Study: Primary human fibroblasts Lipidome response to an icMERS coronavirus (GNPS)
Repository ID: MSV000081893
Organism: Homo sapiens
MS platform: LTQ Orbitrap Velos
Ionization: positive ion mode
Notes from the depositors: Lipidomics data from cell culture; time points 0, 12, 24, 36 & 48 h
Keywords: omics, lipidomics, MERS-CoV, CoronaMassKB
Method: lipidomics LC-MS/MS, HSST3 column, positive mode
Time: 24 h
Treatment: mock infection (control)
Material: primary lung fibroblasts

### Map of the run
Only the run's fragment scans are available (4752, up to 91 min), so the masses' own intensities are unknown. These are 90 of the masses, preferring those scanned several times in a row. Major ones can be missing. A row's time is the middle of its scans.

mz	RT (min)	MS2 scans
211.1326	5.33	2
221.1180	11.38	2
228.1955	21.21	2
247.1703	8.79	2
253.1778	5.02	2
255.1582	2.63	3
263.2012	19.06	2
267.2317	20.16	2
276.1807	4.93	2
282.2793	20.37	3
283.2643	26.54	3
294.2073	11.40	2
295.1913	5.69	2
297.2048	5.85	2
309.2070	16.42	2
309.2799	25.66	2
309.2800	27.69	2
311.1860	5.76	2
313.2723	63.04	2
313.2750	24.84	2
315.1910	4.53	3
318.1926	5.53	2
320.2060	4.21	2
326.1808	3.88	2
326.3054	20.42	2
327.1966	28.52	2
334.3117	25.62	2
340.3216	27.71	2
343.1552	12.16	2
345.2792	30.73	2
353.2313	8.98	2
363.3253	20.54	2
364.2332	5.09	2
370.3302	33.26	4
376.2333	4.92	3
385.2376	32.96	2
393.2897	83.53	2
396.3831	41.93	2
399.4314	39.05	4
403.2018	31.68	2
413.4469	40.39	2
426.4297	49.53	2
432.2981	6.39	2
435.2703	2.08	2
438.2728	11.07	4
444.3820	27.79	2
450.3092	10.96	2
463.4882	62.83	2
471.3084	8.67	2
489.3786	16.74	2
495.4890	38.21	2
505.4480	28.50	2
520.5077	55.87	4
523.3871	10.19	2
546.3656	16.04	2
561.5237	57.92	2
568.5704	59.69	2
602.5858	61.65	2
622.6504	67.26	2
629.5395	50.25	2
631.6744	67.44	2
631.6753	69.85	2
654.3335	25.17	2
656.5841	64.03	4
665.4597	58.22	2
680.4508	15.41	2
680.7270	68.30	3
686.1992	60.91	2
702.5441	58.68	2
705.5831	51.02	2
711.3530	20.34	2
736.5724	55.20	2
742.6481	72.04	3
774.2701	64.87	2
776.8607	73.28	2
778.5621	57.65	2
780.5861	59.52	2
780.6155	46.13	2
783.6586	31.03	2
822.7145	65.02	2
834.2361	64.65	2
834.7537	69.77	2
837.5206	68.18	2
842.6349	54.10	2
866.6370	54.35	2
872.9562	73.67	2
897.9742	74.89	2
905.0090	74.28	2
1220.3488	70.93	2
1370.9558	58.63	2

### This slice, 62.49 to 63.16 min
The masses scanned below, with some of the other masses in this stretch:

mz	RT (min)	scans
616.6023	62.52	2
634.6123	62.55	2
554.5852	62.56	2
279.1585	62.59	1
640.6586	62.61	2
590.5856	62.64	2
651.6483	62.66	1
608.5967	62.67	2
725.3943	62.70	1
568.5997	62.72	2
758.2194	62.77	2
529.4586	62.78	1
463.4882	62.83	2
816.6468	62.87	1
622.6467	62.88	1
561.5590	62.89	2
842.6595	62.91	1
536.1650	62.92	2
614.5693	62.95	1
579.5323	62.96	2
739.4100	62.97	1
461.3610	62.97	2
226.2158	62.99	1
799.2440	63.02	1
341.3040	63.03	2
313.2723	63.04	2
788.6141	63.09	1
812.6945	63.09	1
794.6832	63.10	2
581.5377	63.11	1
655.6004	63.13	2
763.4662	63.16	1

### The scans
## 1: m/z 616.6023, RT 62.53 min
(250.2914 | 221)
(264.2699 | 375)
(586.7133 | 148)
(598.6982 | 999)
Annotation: Composition C41H78NO2+; not identified further. This scan alone may not settle the call. Some main peaks are unassigned, so the spectrum may be mixed.

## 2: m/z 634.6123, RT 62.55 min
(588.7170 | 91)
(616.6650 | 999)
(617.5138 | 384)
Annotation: Composition C41H80NO3+; not identified further. This scan alone may not settle the call. Some main peaks are unassigned, so the spectrum may be mixed.

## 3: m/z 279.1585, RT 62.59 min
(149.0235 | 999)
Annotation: Tentatively Dibutyl phthalate, CCCCOC(=O)c1ccccc1C(=O)OCCCC or a related isomer (C16H22O4, [M+H]+). Likely class: Benzene and substituted derivatives.
Peak formulas, by exact mass:
- 149.0235 C8H5O3+

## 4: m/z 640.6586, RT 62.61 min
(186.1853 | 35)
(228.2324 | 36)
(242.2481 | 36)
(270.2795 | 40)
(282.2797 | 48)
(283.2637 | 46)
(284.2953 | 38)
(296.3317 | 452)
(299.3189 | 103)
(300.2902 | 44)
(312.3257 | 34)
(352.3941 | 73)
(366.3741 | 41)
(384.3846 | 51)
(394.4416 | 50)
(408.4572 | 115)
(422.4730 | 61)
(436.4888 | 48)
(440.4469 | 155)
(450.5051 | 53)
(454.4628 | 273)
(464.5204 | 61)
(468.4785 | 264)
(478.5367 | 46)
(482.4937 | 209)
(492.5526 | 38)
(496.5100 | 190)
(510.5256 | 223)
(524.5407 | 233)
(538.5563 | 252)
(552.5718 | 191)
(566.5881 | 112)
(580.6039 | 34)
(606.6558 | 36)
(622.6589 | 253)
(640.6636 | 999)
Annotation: Candidate ion formulas, none certain: C41H86NO3+ 0.20.

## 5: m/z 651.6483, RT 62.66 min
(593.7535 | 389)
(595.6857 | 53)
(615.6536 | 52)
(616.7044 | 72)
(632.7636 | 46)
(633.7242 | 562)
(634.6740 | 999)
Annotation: Likely inorganic or metal-containing ion. This scan alone may not settle the call.

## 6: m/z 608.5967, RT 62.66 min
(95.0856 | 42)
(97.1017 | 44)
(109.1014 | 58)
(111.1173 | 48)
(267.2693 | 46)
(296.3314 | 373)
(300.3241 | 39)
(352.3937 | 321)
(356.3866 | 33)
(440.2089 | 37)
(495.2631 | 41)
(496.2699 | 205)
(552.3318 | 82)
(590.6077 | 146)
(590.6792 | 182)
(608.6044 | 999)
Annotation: Probably Cer 39:1;O2, C39H77NO3, as [M+H]+.
Peak formulas, by exact mass:
- 608.6044 C39H78NO3+ (precursor)
- 356.3866 C23H50NO+
- 352.3937 C24H50N+
- 300.3241 C19H42NO+
- 296.3314 C20H42N+
- 267.2693 C18H35O+
- 111.1173 C8H15+
- 109.1014 C8H13+
- 97.1017 C7H13+
- 95.0856 C7H11+

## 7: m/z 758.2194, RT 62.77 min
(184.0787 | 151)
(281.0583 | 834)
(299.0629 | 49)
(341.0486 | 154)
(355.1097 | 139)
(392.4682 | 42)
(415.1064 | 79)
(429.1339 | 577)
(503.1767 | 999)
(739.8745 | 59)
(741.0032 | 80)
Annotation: Likely siloxane background ion. This scan alone may not settle the call.

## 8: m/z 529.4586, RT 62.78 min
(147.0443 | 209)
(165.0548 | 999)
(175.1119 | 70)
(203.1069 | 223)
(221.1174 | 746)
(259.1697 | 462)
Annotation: Composition C35H61O3+; not identified further. Likely class: Fatty Acyls.
Peak formulas, by exact mass:
- 259.1697 C17H23O2+
- 221.1174 C13H17O3+
- 203.1069 C13H15O2+
- 175.1119 C12H15O+
- 165.0548 C9H9O3+
- 147.0443 C9H7O2+

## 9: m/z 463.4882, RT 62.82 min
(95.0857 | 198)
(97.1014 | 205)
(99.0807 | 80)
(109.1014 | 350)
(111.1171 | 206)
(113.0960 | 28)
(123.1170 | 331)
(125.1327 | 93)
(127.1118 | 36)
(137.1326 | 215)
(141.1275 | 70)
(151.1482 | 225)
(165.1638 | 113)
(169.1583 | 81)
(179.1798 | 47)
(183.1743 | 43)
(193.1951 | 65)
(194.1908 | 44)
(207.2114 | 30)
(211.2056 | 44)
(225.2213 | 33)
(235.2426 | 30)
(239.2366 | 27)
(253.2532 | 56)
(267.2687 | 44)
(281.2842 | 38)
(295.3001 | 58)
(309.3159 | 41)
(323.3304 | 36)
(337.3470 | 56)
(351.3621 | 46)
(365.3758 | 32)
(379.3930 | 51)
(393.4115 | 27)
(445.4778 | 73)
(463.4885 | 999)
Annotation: Ion formula probably C32H63O+.
Peak formulas, by exact mass:
- 463.4885 C32H63O+ (precursor)
- 445.4778 C32H61+ (loss of H2O)
- 393.4115 C27H53O+ (loss of C5H10)
- 379.3930 C26H51O+ (loss of C6H12)
- 365.3758 C25H49O+ (loss of C7H14)
- 351.3621 C24H47O+
- 337.3470 C23H45O+
- 323.3304 C22H43O+
- 309.3159 C21H41O+
- 295.3001 C20H39O+
- 281.2842 C19H37O+
- 267.2687 C18H35O+
- 253.2532 C17H33O+
- 239.2366 C16H31O+
- 235.2426 C17H31+
- 225.2213 C15H29O+
- 211.2056 C14H27O+
- 207.2114 C15H27+
- 193.1951 C14H25+
- 183.1743 C12H23O+
- 179.1798 C13H23+
- 169.1583 C11H21O+
- 165.1638 C12H21+
- 151.1482 C11H19+
- 141.1275 C9H17O+
- 137.1326 C10H17+
- 127.1118 C8H15O+
- 125.1327 C9H17+
- 123.1170 C9H15+
- 113.0960 C7H13O+
- 111.1171 C8H15+
- 109.1014 C8H13+
- 99.0807 C6H11O+
- 97.1014 C7H13+
- 95.0857 C7H11+

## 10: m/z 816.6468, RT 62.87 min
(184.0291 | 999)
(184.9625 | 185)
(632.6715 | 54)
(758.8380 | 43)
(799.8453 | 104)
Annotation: Ion formula probably C46H91NO8P+. This scan alone may not settle the call.
Peak formulas, by exact mass:
- 632.6715 C43H86NO+

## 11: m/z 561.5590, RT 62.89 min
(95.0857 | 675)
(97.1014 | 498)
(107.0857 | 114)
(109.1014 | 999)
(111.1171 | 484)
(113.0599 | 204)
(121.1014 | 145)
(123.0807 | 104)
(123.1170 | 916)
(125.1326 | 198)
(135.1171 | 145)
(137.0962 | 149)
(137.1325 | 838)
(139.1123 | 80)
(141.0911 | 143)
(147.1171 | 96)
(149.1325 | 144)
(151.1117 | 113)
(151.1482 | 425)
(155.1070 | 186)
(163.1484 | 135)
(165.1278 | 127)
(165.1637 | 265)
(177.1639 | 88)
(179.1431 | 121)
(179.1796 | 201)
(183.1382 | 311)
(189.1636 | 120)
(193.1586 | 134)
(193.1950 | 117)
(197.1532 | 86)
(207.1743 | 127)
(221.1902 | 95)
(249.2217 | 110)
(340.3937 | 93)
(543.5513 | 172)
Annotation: Precursor loses H2O to 543.5513. Candidate ion formulas, none certain: C38H73O2+ 0.87. If C38H73O2+: peaks explained: 543.5513 C38H71O+, 249.2217 C17H29O+, 221.1902 C15H25O+, 207.1743 C14H23O+, 197.1532 C12H21O2+, 193.1950 C14H25+, 193.1586 C13H21O+, 189.1636 C14H21+, 183.1382 C11H19O2+, 179.1796 C13H23+, 179.1431 C12H19O+, 177.1639 C13H21+, 165.1637 C12H21+, 165.1278 C11H17O+, 163.1484 C12H19+, 155.1070 C9H15O2+, 151.1482 C11H19+, 151.1117 C10H15O+, 149.1325 C11H17+, 147.1171 C11H15+, 141.0911 C8H13O2+, 139.1123 C9H15O+, 137.1325 C10H17+, 137.0962 C9H13O+, 135.1171 C10H15+, 125.1326 C9H17+, 123.1170 C9H15+, 123.0807 C8H11O+, 121.1014 C9H13+, 113.0599 C6H9O2+, 111.1171 C8H15+, 109.1014 C8H13+, 107.0857 C8H11+, 97.1014 C7H13+, 95.0857 C7H11+.

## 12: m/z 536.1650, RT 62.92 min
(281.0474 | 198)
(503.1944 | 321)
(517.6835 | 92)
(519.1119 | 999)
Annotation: Likely siloxane background ion. This scan alone may not settle the call.

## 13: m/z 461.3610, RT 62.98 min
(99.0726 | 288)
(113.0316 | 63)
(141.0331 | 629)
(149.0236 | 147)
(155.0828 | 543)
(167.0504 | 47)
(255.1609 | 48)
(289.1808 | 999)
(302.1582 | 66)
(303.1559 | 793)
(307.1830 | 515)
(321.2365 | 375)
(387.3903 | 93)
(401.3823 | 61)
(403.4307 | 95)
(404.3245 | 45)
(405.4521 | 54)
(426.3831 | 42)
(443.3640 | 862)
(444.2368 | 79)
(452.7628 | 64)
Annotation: Composition C29H49O4+; not identified further. This scan alone may not settle the call. Some main peaks are unassigned, so the spectrum may be mixed.

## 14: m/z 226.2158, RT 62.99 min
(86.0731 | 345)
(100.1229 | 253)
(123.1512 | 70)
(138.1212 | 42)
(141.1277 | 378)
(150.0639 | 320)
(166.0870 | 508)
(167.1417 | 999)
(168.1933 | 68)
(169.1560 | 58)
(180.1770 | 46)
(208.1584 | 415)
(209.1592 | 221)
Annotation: Ion formula probably C14H28NO+. This scan alone may not settle the call.

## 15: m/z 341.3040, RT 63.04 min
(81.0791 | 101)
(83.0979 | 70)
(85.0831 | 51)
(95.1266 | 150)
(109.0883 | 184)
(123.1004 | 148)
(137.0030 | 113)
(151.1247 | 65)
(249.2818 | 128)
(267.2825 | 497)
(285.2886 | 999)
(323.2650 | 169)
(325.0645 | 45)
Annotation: Ion formula probably C21H41O3+. This scan alone may not settle the call. Some main peaks are unassigned, so the spectrum may be mixed.

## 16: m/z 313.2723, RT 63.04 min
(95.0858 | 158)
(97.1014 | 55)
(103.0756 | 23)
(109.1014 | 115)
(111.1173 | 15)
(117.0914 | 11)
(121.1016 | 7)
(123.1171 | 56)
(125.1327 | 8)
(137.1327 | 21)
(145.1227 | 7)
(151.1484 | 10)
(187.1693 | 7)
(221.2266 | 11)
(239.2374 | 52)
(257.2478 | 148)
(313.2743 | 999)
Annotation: A weak lead: MG 16:0, C19H38O4, [M+H-H2O]+. This scan alone may not settle the call.
Peak formulas, by exact mass:
- 313.2743 C19H37O3+ (precursor)
- 257.2478 C16H33O2+ (loss of C3H4O)
- 239.2374 C16H31O+ (loss of C3H6O2)
- 221.2266 C16H29+ (loss of C3H8O3)
- 187.1693 C11H23O2+
- 151.1484 C11H19+
- 145.1227 C8H17O2+
- 137.1327 C10H17+
- 125.1327 C9H17+
- 123.1171 C9H15+
- 121.1016 C9H13+
- 117.0914 C6H13O2+
- 111.1173 C8H15+
- 109.1014 C8H13+
- 103.0756 C5H11O2+
- 97.1014 C7H13+
- 95.0858 C7H11+

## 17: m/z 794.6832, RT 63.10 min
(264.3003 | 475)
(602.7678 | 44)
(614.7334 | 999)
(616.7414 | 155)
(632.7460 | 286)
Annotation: Ion formula probably C48H92NO7+. This scan alone may not settle the call. Some main peaks are unassigned, so the spectrum may be mixed.

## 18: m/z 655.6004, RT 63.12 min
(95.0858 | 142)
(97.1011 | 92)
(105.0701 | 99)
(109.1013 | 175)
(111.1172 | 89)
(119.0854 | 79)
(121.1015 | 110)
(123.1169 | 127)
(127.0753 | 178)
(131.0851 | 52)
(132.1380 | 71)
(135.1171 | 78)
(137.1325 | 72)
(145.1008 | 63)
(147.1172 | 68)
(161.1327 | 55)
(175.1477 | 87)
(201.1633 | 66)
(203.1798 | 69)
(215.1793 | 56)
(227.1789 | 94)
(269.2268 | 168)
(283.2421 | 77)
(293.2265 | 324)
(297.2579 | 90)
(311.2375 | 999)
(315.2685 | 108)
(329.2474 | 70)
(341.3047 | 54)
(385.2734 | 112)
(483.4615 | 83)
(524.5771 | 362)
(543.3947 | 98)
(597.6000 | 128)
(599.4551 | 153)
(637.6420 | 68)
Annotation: By mass alone: 161.1327 C12H17+, 147.1172 C11H15+, 137.1325 C10H17+, 135.1171 C10H15+, 132.1380 C7H18NO+, 123.1169 C9H15+, 121.1015 C9H13+, 111.1172 C8H15+, 109.1013 C8H13+, 105.0701 C8H9+, 97.1011 C7H13+, 95.0858 C7H11+.

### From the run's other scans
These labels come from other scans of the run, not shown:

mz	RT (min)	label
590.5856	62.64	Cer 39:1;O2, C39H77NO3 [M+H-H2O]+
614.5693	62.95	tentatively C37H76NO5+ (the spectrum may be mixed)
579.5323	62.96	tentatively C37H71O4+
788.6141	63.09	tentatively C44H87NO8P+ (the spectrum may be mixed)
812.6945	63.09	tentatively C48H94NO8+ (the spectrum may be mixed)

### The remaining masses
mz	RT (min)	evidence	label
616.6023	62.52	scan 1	probably C41H78NO2+ (the spectrum may be mixed)
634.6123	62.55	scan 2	probably C41H80NO3+ (the spectrum may be mixed)
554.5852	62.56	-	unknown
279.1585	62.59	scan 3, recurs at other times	tentatively Dibutyl phthalate or an isomer, C16H22O4 [M+H]+, usually a lab contaminant (perhaps background, or a peak's tail)
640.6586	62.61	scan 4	unknown
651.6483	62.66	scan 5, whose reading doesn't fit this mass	unknown
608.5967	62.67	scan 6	likely Cer 39:1;O2, C39H77NO3 [M+H]+
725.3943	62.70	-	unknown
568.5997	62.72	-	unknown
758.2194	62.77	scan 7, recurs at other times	probably a siloxane background ion (perhaps background, or a peak's tail)
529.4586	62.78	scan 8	C35H61O3+
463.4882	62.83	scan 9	tentatively C32H63O+
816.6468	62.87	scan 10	tentatively C46H91NO8P+
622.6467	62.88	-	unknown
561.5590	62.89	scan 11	unknown
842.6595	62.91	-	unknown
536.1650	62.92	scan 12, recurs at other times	probably a siloxane background ion (perhaps background, or a peak's tail)
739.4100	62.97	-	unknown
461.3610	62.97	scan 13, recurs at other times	probably C29H49O4+ (the spectrum may be mixed) (perhaps background, or a peak's tail)
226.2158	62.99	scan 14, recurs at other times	tentatively C14H28NO+ (perhaps background, or a peak's tail)
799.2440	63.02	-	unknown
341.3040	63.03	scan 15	tentatively C21H41O3+ (the spectrum may be mixed)
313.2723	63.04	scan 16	tentatively MG 16:0, C19H38O4 [M+H-H2O]+
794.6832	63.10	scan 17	tentatively C48H92NO7+ (the spectrum may be mixed)
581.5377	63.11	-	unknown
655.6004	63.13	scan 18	unknown
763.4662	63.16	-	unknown